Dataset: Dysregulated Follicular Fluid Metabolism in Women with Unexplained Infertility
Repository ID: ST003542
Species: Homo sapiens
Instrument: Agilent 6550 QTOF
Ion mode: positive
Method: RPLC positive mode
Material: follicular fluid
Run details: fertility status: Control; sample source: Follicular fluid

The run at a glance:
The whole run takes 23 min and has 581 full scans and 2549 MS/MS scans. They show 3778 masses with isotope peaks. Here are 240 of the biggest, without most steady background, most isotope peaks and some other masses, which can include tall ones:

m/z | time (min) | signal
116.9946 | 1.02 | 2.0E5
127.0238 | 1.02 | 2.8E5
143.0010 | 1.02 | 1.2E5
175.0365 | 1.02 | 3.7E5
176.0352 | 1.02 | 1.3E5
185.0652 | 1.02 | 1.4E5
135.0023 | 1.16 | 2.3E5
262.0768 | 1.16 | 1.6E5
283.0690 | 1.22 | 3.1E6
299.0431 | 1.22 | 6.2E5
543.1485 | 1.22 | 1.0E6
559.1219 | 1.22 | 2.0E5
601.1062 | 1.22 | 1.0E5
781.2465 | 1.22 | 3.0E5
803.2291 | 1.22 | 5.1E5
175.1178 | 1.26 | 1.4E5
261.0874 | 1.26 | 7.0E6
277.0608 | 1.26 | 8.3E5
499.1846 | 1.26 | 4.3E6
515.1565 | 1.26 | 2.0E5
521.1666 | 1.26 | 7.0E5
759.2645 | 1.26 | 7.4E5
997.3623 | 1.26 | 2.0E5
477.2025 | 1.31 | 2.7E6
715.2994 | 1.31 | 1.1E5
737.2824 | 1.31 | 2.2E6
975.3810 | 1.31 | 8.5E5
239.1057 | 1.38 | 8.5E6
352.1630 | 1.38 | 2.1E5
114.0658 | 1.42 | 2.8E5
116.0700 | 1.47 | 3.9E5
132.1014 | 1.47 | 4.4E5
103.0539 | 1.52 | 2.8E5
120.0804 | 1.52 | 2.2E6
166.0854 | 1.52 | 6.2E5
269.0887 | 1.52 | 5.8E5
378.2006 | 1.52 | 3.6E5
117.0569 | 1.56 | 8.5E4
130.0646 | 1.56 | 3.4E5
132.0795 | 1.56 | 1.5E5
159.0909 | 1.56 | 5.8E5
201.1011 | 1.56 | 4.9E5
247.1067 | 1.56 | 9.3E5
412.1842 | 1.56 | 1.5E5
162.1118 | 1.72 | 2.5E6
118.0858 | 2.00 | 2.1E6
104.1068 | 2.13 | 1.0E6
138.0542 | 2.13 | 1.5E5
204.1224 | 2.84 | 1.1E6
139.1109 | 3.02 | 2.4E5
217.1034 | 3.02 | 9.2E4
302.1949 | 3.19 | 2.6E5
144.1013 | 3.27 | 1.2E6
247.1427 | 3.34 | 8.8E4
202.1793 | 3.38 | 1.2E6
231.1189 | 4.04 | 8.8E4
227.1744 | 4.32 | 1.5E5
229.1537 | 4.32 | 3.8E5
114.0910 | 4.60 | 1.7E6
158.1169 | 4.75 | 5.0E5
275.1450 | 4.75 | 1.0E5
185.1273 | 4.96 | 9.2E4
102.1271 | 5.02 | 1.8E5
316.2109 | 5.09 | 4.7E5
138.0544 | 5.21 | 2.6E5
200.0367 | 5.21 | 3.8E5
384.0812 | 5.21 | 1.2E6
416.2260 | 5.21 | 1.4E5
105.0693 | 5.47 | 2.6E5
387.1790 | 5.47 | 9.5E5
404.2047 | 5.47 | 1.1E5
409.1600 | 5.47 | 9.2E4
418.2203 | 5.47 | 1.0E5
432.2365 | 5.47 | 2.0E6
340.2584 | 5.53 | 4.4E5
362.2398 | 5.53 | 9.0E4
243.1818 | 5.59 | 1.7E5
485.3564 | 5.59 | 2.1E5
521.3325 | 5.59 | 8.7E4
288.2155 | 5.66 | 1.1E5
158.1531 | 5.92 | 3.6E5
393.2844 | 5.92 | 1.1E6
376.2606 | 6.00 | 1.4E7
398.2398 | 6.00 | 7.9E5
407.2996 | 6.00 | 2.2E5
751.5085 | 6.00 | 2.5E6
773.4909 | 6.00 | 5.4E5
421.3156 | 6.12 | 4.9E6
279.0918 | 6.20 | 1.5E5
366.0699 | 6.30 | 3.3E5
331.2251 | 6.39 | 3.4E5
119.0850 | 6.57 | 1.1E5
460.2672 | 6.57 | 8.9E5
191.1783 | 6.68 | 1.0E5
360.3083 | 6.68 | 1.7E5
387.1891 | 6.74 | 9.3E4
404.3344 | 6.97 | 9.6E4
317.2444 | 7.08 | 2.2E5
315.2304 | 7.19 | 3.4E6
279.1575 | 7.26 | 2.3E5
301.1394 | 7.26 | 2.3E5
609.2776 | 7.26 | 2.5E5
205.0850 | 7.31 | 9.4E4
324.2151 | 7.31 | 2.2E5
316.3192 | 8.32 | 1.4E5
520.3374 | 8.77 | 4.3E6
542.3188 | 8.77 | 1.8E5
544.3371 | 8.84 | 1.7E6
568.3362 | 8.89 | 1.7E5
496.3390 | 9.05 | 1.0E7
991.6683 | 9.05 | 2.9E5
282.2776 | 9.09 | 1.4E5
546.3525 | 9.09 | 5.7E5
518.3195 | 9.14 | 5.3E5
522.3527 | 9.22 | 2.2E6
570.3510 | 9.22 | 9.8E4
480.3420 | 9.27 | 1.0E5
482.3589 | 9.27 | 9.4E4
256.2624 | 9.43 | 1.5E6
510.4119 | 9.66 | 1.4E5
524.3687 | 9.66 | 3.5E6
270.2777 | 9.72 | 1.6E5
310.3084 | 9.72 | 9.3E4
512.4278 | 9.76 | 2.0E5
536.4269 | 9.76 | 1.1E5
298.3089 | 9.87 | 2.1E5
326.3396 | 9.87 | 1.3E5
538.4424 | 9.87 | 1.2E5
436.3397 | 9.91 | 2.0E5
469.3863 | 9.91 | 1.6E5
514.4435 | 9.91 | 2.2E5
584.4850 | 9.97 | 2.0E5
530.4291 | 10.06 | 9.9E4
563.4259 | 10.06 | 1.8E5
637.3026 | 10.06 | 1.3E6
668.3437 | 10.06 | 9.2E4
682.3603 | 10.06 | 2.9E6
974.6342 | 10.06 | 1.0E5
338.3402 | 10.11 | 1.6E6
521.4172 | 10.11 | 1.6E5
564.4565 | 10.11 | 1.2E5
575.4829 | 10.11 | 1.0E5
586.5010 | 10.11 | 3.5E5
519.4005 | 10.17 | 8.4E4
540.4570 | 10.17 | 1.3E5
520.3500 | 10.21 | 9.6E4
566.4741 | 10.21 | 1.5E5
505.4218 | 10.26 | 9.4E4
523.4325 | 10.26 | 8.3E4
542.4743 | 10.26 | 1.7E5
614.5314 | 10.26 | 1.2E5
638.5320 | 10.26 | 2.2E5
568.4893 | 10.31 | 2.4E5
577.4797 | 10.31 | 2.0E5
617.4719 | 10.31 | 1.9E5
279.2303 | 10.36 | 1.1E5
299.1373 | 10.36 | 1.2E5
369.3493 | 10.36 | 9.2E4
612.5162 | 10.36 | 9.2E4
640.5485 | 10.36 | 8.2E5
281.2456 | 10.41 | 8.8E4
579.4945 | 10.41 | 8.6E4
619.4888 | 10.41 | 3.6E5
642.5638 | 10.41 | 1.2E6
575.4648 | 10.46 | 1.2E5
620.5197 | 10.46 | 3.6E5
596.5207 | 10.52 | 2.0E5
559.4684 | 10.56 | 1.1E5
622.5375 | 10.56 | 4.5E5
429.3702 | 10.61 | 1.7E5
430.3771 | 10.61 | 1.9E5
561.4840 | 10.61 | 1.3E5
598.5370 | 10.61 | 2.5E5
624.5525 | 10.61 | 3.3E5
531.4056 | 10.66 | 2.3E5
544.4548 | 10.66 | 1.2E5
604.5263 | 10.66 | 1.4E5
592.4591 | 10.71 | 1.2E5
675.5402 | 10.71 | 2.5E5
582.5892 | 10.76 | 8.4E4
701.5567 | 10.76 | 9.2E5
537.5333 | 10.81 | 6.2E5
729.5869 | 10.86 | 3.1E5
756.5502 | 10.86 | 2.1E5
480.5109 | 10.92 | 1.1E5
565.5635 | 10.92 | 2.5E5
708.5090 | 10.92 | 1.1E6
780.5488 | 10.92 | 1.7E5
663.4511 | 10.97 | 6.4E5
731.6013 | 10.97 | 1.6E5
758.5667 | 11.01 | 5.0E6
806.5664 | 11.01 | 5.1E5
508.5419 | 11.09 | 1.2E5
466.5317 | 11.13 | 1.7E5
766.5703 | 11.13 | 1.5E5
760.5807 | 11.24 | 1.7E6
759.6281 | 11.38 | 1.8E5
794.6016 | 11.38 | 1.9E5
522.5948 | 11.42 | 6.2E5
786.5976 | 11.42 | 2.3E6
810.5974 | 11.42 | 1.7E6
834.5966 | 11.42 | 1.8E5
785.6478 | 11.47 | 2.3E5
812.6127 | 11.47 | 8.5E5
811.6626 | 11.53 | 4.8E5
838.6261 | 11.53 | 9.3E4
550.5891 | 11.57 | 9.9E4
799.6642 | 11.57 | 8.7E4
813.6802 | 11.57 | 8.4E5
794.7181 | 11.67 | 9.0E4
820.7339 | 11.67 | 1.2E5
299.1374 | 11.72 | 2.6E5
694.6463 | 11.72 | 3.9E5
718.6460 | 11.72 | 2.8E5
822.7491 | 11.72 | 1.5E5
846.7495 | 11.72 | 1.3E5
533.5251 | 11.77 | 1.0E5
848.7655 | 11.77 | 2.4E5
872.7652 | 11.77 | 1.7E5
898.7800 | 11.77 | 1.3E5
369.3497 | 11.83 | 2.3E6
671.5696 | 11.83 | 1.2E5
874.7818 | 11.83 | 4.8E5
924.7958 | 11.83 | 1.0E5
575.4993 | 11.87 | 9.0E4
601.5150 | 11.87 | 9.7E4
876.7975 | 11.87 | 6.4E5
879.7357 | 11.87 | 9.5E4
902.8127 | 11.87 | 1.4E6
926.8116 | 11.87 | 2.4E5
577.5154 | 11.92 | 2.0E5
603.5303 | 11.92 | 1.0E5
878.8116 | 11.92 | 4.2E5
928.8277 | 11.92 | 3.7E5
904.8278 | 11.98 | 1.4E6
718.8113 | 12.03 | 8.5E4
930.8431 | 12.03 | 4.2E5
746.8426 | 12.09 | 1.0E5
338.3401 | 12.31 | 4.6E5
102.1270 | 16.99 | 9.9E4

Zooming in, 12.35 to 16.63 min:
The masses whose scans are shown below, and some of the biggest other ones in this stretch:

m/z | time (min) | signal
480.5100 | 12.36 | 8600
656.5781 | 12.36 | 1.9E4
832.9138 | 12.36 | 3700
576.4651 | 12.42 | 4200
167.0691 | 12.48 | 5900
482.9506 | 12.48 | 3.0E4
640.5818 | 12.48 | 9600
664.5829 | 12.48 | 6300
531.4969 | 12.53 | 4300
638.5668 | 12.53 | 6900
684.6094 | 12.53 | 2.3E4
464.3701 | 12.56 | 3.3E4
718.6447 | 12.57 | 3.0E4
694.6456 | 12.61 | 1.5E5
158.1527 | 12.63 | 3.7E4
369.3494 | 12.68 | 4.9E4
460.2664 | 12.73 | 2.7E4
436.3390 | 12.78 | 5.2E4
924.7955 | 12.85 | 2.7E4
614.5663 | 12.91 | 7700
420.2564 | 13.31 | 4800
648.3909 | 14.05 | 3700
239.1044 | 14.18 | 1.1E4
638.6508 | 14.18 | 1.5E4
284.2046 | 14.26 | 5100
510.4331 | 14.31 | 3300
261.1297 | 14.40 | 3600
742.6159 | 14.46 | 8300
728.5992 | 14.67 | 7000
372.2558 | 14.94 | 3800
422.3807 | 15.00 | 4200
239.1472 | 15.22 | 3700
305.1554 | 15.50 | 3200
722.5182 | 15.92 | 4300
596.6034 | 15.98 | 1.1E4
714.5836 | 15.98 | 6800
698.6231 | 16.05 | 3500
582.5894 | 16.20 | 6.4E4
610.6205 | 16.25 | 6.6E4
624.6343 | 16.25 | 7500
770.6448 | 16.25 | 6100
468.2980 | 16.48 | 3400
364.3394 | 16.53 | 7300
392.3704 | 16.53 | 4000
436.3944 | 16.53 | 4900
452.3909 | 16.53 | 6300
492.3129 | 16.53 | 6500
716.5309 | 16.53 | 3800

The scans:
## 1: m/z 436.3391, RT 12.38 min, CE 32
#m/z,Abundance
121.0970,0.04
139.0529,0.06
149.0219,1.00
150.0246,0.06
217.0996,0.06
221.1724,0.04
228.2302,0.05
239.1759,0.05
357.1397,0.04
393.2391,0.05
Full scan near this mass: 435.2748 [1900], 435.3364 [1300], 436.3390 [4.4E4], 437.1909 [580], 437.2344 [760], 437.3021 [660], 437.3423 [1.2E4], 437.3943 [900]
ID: Ion formula probably C26H46NO4+. Class: Benzene and substituted derivatives.
Peak formulas, by exact mass: 139.0529 C11H7+; 149.0219 C8H5O3+; 221.1724 C11H25O4+; 228.2302 C14H30NO+

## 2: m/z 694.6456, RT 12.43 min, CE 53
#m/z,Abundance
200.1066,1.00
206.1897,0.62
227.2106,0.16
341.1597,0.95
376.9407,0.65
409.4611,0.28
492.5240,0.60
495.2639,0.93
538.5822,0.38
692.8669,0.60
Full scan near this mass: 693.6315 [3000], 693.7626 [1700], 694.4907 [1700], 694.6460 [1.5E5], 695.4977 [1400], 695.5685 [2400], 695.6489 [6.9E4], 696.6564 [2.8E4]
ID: Ion formula probably C47H84NO2+. This scan alone may not settle the call. Some main peaks are unassigned, so the spectrum may be mixed.

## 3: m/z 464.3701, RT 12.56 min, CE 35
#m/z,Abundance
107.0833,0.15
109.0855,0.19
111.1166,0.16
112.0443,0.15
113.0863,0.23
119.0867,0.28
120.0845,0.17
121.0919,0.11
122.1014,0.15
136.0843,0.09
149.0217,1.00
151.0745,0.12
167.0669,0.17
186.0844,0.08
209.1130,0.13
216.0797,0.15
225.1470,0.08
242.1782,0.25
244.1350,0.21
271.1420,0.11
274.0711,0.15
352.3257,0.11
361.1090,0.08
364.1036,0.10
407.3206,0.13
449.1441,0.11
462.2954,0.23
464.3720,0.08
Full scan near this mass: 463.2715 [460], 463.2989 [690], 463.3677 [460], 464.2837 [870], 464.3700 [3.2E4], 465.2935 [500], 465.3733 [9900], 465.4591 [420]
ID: Ion formula probably C28H50NO4+. This scan alone may not settle the call.

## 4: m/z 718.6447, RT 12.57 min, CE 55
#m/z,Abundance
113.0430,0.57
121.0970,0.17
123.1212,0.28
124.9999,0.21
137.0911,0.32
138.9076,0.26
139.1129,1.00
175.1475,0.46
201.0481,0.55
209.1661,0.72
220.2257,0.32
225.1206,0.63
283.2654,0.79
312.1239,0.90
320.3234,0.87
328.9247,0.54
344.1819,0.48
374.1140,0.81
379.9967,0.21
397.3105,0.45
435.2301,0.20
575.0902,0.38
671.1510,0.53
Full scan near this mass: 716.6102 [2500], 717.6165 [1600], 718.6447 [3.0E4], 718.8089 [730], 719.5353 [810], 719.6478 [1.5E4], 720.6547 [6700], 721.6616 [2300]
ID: Ion formula probably C49H84NO2+. This scan alone may not settle the call. Some main peaks are unassigned, so the spectrum may be mixed.

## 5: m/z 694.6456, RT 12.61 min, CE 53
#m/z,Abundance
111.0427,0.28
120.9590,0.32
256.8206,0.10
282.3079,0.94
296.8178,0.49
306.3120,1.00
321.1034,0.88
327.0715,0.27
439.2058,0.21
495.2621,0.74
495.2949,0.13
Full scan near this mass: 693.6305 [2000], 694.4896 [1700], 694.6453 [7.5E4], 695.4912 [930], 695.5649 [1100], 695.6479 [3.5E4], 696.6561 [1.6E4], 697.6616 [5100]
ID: Ion formula probably C47H84NO2+. This scan alone may not settle the call. Some main peaks are unassigned, so the spectrum may be mixed.

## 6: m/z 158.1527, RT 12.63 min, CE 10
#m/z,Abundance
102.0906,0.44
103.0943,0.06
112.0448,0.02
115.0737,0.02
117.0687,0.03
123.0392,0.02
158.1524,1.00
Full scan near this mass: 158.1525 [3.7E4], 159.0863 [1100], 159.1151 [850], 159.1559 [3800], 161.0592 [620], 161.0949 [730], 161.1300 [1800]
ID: Likely formula C9H19NO ([M+H]+, ion C9H20NO+). This scan alone may not settle the call.
Chance of each structure for C9H19NO [M+H]+: N-(2-methylpropyl)pentanamide, CCCCC(=O)NCC(C)C, p=5%; N,N-dibutylformamide, CCCCN(C=O)CCCC, p=3%; 3-methyl-N-(2-methylpropyl)butanamide, CC(C)CNC(=O)CC(C)C, p=3%; none of these, p=89%
Peak formulas, by exact mass: 102.0906 C5H12NO+ loss of C4H8; 158.1524 precursor

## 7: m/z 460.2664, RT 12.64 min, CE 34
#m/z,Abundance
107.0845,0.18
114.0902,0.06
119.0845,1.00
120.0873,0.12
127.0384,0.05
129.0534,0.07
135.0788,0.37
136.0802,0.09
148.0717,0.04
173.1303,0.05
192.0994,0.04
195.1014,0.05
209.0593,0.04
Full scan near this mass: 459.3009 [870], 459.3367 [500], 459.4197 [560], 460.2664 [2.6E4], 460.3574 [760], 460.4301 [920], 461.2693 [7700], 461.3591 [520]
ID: Ion formula probably C26H38NO6+.
Peak formulas, by exact mass: 107.0845 C8H11+; 119.0845 C9H11+; 127.0384 C6H7O3+; 129.0534 C6H9O3+; 135.0788 C9H11O+; 173.1303 C13H17+; 192.0994 C11H14NO2+

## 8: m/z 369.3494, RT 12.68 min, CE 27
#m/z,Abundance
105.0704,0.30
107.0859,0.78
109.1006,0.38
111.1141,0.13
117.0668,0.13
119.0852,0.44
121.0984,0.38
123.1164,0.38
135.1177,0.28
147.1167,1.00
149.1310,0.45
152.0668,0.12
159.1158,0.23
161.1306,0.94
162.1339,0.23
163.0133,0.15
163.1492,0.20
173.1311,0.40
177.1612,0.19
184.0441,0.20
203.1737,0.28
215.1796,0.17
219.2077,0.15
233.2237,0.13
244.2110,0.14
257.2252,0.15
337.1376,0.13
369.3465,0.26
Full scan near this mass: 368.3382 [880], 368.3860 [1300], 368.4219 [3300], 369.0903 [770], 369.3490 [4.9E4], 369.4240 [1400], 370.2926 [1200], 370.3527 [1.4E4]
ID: Ion formula C27H45+; adduct and structure open. This scan alone may not settle the call.

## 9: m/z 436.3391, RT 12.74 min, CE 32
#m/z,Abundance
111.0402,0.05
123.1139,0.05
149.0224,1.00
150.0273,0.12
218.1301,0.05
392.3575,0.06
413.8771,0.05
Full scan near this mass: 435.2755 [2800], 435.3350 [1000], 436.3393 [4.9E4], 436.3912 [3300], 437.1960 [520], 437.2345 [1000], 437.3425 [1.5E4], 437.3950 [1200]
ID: Likely formula C26H42O4 ([M+NH4]+, ion C26H46NO4+). Class: Benzene and substituted derivatives. This scan alone may not settle the call.
Chance of each structure for C26H42O4 [M+NH4]+: Dinonyl phthalate, CCCCCCCCCOC(=O)c1ccccc1C(=O)OCCCCCCCCC, p=7%; dinonan-2-yl benzene-1,3-dicarboxylate, CCCCCCCC(C)OC(=O)c1cccc(C(=O)OC(C)CCCCCCC)c1, p=3%; none of these, p=90%
Peak formulas, by exact mass: 149.0224 C8H5O3+

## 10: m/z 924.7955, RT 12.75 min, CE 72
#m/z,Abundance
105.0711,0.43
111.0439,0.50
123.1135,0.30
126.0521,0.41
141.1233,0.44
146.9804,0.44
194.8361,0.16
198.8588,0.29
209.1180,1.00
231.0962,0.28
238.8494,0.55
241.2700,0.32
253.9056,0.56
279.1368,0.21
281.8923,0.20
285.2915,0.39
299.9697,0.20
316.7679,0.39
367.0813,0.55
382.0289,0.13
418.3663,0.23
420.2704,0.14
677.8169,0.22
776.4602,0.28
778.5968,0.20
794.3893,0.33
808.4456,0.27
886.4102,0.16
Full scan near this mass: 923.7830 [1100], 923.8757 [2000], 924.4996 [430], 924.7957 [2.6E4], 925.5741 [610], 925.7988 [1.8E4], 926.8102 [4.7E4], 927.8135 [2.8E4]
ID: Ion formula probably C59H106NO6+. Some main peaks are unassigned, so the spectrum may be mixed.

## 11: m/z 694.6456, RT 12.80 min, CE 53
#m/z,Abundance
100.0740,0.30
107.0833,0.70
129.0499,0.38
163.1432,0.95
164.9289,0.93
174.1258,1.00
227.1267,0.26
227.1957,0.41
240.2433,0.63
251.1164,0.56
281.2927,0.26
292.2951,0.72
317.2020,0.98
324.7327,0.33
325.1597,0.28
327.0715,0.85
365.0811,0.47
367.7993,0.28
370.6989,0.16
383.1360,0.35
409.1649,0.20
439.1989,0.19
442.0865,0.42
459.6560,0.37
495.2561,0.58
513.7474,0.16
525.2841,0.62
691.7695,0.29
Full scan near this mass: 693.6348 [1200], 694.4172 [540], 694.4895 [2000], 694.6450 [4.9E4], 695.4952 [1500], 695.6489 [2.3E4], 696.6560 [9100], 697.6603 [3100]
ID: Ion formula probably C47H84NO2+. This scan alone may not settle the call. Some main peaks are unassigned, so the spectrum may be mixed.

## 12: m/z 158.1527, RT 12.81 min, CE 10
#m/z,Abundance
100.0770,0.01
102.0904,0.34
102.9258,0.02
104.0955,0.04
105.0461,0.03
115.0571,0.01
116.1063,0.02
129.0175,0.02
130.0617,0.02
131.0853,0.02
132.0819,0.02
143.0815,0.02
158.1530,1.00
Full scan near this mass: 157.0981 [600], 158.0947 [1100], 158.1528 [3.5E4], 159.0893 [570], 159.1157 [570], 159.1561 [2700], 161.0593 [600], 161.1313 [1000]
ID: Ion formula C9H20NO+; adduct and structure open. This scan alone may not settle the call.
Peak formulas, by exact mass: 102.0904 C5H12NO+ loss of C4H8; 116.1063 C6H14NO+ loss of C3H6; 158.1530 precursor

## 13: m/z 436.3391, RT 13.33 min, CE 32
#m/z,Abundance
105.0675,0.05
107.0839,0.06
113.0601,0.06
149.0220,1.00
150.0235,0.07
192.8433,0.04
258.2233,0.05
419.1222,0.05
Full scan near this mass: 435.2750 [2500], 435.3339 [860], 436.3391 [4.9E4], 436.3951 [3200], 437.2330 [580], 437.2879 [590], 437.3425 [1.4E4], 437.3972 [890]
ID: Ion formula probably C26H46NO4+. Class: Benzene and substituted derivatives.
Peak formulas, by exact mass: 107.0839 C8H11+; 149.0220 C8H5O3+

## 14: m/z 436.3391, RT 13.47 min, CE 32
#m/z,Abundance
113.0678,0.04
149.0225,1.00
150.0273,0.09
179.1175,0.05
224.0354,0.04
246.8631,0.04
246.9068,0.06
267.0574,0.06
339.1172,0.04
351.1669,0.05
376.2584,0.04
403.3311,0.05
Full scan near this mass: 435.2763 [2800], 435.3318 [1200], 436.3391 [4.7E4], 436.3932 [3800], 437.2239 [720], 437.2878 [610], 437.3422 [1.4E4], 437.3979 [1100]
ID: Ion formula probably C26H46NO4+. This scan alone may not settle the call.
Peak formulas, by exact mass: 149.0225 C8H5O3+

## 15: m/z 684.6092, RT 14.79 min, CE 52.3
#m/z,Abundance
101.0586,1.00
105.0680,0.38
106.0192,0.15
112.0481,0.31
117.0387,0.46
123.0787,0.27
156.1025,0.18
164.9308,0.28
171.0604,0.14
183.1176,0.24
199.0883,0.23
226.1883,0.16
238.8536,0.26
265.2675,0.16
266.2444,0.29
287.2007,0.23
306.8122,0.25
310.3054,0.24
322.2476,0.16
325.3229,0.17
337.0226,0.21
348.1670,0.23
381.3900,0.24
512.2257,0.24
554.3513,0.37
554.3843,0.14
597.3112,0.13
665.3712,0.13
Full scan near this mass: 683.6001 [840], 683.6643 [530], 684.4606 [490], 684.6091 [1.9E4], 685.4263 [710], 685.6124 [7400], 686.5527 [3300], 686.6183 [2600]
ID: Ion formula probably C41H82NO6+. This scan alone may not settle the call. Some main peaks are unassigned, so the spectrum may be mixed.

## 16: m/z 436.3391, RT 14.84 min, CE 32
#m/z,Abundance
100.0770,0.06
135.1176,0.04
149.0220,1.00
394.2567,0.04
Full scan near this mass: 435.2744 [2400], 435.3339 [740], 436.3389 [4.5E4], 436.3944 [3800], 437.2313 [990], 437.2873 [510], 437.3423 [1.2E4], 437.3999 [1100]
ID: Ion formula probably C26H46NO4+. Class: Benzene and substituted derivatives.
Peak formulas, by exact mass: 149.0220 C8H5O3+

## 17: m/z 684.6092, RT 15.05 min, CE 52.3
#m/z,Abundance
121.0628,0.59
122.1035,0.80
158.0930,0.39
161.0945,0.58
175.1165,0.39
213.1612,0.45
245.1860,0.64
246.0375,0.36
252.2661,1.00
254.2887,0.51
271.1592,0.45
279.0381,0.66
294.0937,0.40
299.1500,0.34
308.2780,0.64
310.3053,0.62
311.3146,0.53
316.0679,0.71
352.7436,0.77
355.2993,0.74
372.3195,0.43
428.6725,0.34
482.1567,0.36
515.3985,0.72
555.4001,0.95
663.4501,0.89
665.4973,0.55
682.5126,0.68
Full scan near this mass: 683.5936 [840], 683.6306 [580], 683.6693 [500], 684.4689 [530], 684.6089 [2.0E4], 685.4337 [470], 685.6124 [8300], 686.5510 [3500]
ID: Ion formula probably C41H82NO6+. This scan alone may not settle the call. Some main peaks are unassigned, so the spectrum may be mixed.

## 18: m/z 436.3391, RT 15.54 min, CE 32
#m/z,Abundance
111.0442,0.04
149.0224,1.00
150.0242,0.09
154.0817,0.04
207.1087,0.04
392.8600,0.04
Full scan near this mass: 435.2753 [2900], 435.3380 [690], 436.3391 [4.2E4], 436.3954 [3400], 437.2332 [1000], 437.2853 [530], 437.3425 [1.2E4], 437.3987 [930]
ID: Ion formula probably C26H46NO4+. Class: Benzene and substituted derivatives.
Peak formulas, by exact mass: 149.0224 C8H5O3+

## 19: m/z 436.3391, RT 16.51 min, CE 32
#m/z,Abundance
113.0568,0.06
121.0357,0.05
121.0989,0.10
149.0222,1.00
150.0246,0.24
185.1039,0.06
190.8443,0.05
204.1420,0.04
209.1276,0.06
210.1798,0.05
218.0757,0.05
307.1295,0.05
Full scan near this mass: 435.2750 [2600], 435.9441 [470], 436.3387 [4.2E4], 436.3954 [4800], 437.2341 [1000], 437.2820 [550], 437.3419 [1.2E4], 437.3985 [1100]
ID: Ion formula C26H46NO4+; adduct and structure open. This scan alone may not settle the call.
Peak formulas, by exact mass: 149.0222 C8H5O3+

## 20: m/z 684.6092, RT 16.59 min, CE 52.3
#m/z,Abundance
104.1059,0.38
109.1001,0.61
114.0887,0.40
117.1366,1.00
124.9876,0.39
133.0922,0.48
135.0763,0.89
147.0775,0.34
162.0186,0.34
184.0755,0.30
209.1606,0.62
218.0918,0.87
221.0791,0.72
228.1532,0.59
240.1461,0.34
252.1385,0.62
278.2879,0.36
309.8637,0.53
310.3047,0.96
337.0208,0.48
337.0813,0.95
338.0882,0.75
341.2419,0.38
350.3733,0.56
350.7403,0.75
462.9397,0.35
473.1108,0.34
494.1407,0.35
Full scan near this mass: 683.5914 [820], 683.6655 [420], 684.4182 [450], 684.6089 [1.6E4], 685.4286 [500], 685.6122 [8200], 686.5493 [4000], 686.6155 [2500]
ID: Fragments with one fitting formula: 109.1001 C8H13+, 104.1059 C5H14NO+. Commonly read as 104.1059 (choline), though other structures fit. No confident formula. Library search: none.

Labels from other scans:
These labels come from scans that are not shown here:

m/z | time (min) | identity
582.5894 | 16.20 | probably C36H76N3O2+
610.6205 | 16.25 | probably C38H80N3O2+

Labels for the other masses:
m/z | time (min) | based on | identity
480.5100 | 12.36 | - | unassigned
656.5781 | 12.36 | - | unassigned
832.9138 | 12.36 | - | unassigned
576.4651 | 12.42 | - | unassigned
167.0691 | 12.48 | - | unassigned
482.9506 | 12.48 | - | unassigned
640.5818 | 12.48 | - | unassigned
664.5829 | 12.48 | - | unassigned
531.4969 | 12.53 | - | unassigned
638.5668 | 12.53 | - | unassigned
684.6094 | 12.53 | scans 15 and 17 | tentatively C41H82NO6+ (the spectrum may be mixed)
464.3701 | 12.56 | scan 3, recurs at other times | tentatively C28H50NO4+ (perhaps background, or a peak's tail)
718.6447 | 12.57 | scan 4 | tentatively C49H84NO2+ (the spectrum may be mixed)
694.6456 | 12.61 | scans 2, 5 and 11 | tentatively C47H84NO2+ (the spectrum may be mixed)
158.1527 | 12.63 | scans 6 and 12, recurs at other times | probably C9H19NO [M+H]+ (perhaps background, or a peak's tail)
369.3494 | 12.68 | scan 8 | probably C27H45+
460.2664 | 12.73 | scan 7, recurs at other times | tentatively C26H38NO6+ (perhaps background, or a peak's tail)
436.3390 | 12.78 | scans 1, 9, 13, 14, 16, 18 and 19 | probably C26H42O4 [M+NH4]+
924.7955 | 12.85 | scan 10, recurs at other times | tentatively C59H106NO6+ (the spectrum may be mixed) (perhaps background, or a peak's tail)
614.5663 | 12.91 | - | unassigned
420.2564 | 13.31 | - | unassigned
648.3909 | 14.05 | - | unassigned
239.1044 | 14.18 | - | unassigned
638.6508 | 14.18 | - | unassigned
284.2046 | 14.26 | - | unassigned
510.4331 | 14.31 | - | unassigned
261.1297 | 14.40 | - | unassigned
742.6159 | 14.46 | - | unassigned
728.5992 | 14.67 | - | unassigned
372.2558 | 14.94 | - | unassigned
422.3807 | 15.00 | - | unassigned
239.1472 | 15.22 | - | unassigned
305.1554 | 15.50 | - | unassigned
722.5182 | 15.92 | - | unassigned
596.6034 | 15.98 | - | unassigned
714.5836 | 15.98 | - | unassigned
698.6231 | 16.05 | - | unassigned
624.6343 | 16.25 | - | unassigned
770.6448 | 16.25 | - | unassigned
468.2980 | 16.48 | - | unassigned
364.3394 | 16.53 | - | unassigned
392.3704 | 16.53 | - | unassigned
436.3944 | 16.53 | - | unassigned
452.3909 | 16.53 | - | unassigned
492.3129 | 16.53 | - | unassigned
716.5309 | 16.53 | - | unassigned